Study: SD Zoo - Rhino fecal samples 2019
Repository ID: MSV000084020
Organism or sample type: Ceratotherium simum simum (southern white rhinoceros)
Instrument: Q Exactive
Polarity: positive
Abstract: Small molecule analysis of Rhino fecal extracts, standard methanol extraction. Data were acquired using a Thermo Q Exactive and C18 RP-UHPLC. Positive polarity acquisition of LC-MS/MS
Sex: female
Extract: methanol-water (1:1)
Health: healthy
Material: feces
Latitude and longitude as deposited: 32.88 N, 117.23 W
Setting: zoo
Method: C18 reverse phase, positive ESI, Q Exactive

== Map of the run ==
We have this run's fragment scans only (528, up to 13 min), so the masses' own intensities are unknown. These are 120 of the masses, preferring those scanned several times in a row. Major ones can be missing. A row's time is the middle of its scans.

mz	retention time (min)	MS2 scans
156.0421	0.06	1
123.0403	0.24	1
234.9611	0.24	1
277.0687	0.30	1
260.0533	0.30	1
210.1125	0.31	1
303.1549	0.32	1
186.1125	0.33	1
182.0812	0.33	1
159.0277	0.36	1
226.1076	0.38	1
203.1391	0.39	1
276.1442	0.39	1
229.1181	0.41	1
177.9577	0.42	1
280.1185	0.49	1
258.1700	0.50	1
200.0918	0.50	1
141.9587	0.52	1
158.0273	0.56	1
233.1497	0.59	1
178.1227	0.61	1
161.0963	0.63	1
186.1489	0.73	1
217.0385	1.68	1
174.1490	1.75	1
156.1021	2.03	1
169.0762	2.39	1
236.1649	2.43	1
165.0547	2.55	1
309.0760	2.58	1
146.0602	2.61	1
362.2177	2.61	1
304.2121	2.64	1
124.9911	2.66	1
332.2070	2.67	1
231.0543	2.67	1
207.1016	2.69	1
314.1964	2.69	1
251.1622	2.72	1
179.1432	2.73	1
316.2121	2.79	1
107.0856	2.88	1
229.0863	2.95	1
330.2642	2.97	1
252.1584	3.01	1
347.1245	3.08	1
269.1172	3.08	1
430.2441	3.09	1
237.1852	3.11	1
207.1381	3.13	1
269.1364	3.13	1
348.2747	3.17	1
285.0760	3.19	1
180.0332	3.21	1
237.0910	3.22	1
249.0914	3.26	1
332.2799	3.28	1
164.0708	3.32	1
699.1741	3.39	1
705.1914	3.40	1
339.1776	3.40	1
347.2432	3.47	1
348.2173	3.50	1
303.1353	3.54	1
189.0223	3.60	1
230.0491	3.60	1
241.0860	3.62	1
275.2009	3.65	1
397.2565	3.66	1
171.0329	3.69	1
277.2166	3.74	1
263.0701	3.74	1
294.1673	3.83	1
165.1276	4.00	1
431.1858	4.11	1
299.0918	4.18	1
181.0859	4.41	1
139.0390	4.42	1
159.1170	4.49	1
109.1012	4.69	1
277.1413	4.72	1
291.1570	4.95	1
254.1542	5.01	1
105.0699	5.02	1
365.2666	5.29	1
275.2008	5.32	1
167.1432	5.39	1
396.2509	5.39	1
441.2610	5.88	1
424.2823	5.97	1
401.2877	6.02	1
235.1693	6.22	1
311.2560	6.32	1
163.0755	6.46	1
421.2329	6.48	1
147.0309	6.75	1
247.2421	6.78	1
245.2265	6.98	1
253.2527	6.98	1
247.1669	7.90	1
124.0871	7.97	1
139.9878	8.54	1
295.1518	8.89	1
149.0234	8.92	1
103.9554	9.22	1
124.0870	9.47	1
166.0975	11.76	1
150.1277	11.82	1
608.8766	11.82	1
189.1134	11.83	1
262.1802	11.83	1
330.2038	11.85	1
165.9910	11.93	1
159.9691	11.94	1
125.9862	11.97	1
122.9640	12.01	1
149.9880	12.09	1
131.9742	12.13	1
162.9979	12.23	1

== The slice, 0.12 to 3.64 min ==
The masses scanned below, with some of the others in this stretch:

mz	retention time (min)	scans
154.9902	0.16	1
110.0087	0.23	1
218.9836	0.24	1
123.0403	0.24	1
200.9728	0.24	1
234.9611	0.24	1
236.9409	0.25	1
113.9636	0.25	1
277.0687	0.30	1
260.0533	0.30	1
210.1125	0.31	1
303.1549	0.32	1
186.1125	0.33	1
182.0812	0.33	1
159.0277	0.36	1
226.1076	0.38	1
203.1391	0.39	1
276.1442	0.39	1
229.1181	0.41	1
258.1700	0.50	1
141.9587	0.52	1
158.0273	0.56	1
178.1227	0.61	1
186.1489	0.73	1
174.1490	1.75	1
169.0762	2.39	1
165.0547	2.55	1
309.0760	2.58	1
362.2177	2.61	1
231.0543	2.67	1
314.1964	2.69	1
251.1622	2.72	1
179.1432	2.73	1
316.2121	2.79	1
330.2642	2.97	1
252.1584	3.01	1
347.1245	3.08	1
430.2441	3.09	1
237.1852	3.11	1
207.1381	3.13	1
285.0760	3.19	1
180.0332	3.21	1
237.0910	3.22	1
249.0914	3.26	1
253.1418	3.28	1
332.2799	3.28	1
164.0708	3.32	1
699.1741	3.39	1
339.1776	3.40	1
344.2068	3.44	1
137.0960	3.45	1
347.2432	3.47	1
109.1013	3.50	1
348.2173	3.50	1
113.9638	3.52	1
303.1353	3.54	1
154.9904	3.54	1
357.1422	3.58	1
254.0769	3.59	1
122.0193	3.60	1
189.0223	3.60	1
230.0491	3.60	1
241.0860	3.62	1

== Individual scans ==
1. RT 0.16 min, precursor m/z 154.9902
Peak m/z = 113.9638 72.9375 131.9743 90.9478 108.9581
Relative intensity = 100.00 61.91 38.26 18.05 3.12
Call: Likely inorganic or metal-containing ion. Estimated probability 0.80.

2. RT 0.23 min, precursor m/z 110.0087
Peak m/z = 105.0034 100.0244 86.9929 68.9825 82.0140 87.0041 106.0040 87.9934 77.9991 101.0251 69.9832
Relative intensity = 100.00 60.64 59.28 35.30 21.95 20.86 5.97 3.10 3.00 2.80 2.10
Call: Likely magnesium adduct ion: MgC3H4NO2+. Estimated probability 0.96.

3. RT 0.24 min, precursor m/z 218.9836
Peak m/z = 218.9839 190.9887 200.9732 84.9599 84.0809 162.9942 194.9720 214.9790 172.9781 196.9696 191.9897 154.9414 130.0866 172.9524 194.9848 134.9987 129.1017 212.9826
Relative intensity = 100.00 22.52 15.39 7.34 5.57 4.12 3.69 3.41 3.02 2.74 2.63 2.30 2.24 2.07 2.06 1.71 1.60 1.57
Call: Best ion formula, uncertain: C7H4N2NaO3S+. This spectrum alone may not be enough to confirm it. Estimated probability 0.69.
Peak assignments:
  m/z 134.9987 C4H4N2NaS+ (C3O3 lost)
  m/z 162.9942 C5H4N2NaOS+ (C2O2 lost)
  m/z 190.9887 C6H4N2NaO2S+ (CO lost)
  m/z 218.9839 C7H4N2NaO3S+ (precursor)

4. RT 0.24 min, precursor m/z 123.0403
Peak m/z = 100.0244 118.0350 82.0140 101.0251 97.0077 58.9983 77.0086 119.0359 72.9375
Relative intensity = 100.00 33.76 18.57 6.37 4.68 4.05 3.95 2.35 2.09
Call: Likely magnesium adduct ion: MgC4H7N2O+. Estimated probability 0.89.

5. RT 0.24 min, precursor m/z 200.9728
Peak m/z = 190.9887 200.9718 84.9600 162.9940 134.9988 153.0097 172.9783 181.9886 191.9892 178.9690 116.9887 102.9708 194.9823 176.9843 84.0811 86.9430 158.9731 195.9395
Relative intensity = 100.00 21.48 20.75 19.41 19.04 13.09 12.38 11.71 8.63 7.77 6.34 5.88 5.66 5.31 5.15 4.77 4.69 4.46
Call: Likely magnesium adduct ion: MgC8H3NO2S+. Estimated probability 0.62.

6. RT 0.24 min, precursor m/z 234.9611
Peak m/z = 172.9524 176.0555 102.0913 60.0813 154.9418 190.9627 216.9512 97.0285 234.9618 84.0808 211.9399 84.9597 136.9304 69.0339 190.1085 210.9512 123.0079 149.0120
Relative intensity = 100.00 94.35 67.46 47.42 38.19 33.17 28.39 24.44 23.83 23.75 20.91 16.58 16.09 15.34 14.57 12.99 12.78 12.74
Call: Likely inorganic or metal-containing ion. This scan alone may not settle the call. Estimated probability 0.78.

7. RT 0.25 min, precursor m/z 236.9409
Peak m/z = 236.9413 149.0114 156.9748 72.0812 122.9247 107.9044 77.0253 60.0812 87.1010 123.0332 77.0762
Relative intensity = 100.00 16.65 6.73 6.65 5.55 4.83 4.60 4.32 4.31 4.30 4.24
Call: Likely inorganic or metal-containing ion. This scan alone may not settle the call. Estimated probability 0.78.

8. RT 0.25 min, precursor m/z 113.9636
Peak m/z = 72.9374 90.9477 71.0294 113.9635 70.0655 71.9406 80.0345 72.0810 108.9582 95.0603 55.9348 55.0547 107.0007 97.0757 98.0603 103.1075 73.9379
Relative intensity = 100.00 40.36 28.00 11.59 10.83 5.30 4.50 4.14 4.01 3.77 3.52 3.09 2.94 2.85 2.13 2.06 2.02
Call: Likely iron adduct ion: FeC2H4NO+. Estimated probability 0.97.

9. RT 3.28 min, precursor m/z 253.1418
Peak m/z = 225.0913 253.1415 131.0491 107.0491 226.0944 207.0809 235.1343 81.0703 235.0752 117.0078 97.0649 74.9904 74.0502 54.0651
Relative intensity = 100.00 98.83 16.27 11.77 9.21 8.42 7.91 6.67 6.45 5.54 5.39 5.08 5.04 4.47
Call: By mass alone: 107.0491 C7H7O+, 97.0649 C6H9O+, 81.0703 C6H9+.

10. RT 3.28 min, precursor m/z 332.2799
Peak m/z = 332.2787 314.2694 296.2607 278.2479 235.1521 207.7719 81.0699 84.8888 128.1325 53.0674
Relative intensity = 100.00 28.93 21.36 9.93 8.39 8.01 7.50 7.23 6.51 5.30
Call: Composition C18H38NO4+; not identified further. This scan alone may not settle the call.

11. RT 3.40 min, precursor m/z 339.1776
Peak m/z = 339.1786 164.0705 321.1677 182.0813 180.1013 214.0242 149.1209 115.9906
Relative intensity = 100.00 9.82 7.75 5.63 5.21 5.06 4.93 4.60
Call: Best ion formula, uncertain: C16H28NaO6+. This scan alone may not settle the call.

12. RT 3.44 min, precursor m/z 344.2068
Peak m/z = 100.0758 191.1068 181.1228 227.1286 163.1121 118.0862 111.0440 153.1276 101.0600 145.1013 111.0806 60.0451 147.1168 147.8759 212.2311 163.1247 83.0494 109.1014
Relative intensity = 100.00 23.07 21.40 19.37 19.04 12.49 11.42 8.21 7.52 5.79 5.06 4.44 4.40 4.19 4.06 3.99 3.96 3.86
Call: C17H30NO6+; most likely C17H29NO6 as [M+H]+. No structure assigned. Estimated probability 0.73.
Peak assignments:
  m/z 60.0451 C2H6NO+
  m/z 100.0758 C5H10NO+
  m/z 101.0600 C5H9O2+
  m/z 111.0440 C6H7O2+
  m/z 111.0806 C7H11O+
  m/z 118.0862 C5H12NO2+
  m/z 145.1013 C11H13+
  m/z 147.1168 C11H15+
  m/z 153.1276 C10H17O+
  m/z 163.1121 C11H15O+
  m/z 181.1228 C11H17O2+
  m/z 227.1286 C12H19O4+

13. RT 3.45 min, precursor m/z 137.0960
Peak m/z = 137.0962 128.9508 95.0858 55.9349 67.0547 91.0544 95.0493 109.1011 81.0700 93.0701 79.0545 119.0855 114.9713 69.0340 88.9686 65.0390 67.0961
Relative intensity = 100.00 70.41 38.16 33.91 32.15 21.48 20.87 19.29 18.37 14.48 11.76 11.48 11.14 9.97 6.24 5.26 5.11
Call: Composition C9H13O+; not identified further. Estimated probability 1.00.
Peak assignments:
  m/z 65.0390 C5H5+ (C4H8O lost)
  m/z 67.0547 C5H7+ (C4H6O lost)
  m/z 69.0340 C4H5O+ (C5H8 lost)
  m/z 79.0545 C6H7+ (C3H6O lost)
  m/z 81.0700 C6H9+ (C3H4O lost)
  m/z 91.0544 C7H7+ (C2H6O lost)
  m/z 93.0701 C7H9+ (C2H4O lost)
  m/z 95.0493 C6H7O+ (C3H6 lost)
  m/z 95.0858 C7H11+ (C2H2O lost)
  m/z 109.1011 C8H13+ (CO lost)
  m/z 119.0855 C9H11+ (H2O lost)
  m/z 137.0962 C9H13O+ (precursor)

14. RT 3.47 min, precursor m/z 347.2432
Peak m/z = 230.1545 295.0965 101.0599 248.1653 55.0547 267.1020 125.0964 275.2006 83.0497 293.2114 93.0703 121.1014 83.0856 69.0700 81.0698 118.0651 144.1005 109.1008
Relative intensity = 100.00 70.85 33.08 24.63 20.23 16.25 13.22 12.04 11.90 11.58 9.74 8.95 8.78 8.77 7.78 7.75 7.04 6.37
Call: Best ion formula, uncertain: C18H35O6+. Much of the strong signal is not assigned to this ion.

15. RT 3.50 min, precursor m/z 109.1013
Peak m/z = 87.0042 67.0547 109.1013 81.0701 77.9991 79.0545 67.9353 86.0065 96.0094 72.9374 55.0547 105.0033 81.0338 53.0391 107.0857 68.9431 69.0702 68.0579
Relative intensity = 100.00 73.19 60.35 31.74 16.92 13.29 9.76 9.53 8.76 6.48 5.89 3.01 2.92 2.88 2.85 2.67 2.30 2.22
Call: Composition C8H13+; not identified further. Estimated probability 1.00.
Peak assignments:
  m/z 55.0547 C4H7+ (C4H6 lost)
  m/z 67.0547 C5H7+ (C3H6 lost)
  m/z 79.0545 C6H7+ (C2H6 lost)
  m/z 81.0701 C6H9+ (C2H4 lost)
  m/z 109.1013 C8H13+ (precursor)

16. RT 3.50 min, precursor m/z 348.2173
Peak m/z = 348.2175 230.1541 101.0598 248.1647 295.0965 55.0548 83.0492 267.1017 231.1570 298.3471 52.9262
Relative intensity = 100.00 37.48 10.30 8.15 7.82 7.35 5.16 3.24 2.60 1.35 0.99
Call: Best ion formula, uncertain: C20H30NO4+. Estimated probability 0.89.
Peak assignments:
  m/z 55.0548 C4H7+
  m/z 83.0492 C5H7O+
  m/z 101.0598 C5H9O2+
  m/z 230.1541 C15H20NO+
  m/z 248.1647 C15H22NO2+
  m/z 348.2175 C20H30NO4+ (precursor)
Possible structures for C20H30NO4 [M]+ (probability):
  O=C(O)CCCCCCCC=Cc1cccc[n+]1CCCCC(=O)O (in silico) 0.13
  O=C(O)CCCCCCCC=Cc1ccc[n+](CCCCC(=O)O)c1 (in silico) 0.04
  not listed 0.83

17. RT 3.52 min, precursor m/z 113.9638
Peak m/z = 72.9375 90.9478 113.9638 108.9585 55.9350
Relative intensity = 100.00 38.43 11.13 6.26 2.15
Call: Likely iron adduct ion: FeC2H4NO+. Estimated probability 0.97.

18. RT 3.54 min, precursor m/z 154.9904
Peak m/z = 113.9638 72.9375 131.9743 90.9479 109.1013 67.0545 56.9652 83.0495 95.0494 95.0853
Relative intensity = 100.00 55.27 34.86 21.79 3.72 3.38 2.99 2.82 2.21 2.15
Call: Likely inorganic or metal-containing ion. Estimated probability 0.80.

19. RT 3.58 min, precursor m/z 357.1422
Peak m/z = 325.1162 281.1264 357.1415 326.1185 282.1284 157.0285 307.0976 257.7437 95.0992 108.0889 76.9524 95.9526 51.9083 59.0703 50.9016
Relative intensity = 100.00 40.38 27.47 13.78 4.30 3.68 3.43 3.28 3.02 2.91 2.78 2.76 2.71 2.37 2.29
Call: C17H22N2NaO5+; most likely C17H22N2O5 as [M+Na]+. No structure assigned. Another ion of the same compound would help confirm this. Estimated probability 0.86.
Peak assignments:
  m/z 281.1264 C15H18N2NaO2+ (C2H4O3 lost)
  m/z 325.1162 C16H18N2NaO4+ (CH4O lost)
  m/z 357.1415 C17H22N2NaO5+ (precursor)

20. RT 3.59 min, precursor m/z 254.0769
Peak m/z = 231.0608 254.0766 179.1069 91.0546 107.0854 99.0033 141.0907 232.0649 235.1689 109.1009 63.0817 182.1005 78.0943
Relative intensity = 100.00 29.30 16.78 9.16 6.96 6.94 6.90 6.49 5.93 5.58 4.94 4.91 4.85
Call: By mass alone: 107.0854 C8H11+.

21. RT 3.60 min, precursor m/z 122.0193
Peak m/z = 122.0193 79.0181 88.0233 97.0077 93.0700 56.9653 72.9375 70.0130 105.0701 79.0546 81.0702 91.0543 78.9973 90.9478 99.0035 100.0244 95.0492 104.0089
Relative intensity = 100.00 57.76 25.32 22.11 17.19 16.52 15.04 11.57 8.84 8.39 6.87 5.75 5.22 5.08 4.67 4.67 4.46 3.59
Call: Unassigned.

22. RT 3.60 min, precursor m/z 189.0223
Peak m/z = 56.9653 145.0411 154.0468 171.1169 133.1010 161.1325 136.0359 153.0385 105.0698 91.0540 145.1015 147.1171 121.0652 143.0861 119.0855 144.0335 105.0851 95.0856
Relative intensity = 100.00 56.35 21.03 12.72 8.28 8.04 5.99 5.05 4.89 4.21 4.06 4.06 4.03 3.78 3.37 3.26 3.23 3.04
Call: Not annotated.

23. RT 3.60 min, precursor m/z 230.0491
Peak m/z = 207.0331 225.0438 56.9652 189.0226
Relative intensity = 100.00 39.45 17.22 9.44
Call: Likely siloxane background ion. Estimated probability 0.95.

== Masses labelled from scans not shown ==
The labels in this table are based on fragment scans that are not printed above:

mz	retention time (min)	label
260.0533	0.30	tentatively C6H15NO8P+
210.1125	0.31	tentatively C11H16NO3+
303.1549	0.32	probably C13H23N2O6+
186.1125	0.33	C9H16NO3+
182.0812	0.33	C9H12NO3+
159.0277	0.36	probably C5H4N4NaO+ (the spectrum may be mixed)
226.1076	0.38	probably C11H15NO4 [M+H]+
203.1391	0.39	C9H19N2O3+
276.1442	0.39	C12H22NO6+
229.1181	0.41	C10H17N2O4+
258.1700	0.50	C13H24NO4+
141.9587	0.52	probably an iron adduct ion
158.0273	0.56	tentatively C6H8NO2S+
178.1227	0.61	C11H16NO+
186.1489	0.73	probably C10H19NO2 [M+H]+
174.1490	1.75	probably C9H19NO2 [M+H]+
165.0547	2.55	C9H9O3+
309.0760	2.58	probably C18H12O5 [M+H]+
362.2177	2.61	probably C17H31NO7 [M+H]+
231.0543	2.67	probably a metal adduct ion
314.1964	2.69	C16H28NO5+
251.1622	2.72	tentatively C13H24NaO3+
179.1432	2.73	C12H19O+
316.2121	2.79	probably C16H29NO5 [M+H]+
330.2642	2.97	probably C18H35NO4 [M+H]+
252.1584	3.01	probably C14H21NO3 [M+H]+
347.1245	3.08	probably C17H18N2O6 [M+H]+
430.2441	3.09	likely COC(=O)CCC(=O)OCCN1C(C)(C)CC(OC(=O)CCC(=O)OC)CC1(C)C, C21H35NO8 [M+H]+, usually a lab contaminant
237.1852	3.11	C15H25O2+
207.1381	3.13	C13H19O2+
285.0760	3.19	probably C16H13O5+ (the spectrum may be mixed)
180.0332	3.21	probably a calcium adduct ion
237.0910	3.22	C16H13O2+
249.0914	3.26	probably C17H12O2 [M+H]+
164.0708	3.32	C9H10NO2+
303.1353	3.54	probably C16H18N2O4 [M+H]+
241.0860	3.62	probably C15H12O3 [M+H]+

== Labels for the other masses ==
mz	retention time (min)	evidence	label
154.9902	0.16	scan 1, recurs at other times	probably an inorganic or metal-containing ion (perhaps background, or a peak's tail)
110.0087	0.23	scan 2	probably a magnesium adduct ion
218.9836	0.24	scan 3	tentatively C7H4N2NaO3S+
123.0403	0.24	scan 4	probably a magnesium adduct ion
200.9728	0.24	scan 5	probably a magnesium adduct ion
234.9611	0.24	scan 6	probably an inorganic or metal-containing ion
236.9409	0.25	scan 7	probably an inorganic or metal-containing ion
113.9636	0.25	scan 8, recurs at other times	probably an iron adduct ion (perhaps background, or a peak's tail)
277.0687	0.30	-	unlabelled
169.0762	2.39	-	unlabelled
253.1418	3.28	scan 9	unlabelled
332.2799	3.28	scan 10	probably C18H38NO4+
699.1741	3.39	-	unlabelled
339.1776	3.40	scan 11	tentatively C16H28NaO6+
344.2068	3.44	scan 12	probably C17H29NO6 [M+H]+
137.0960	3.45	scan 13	C9H13O+
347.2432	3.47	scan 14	tentatively C18H35O6+ (the spectrum may be mixed)
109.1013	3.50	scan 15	C8H13+
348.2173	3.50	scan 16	tentatively C20H30NO4+
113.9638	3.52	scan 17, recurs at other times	probably an iron adduct ion (perhaps background, or a peak's tail)
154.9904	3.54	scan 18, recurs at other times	probably an inorganic or metal-containing ion (perhaps background, or a peak's tail)
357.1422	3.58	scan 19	probably C17H22N2O5 [M+Na]+
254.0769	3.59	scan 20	unlabelled
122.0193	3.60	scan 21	unlabelled
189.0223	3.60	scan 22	unlabelled
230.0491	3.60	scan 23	probably a siloxane background ion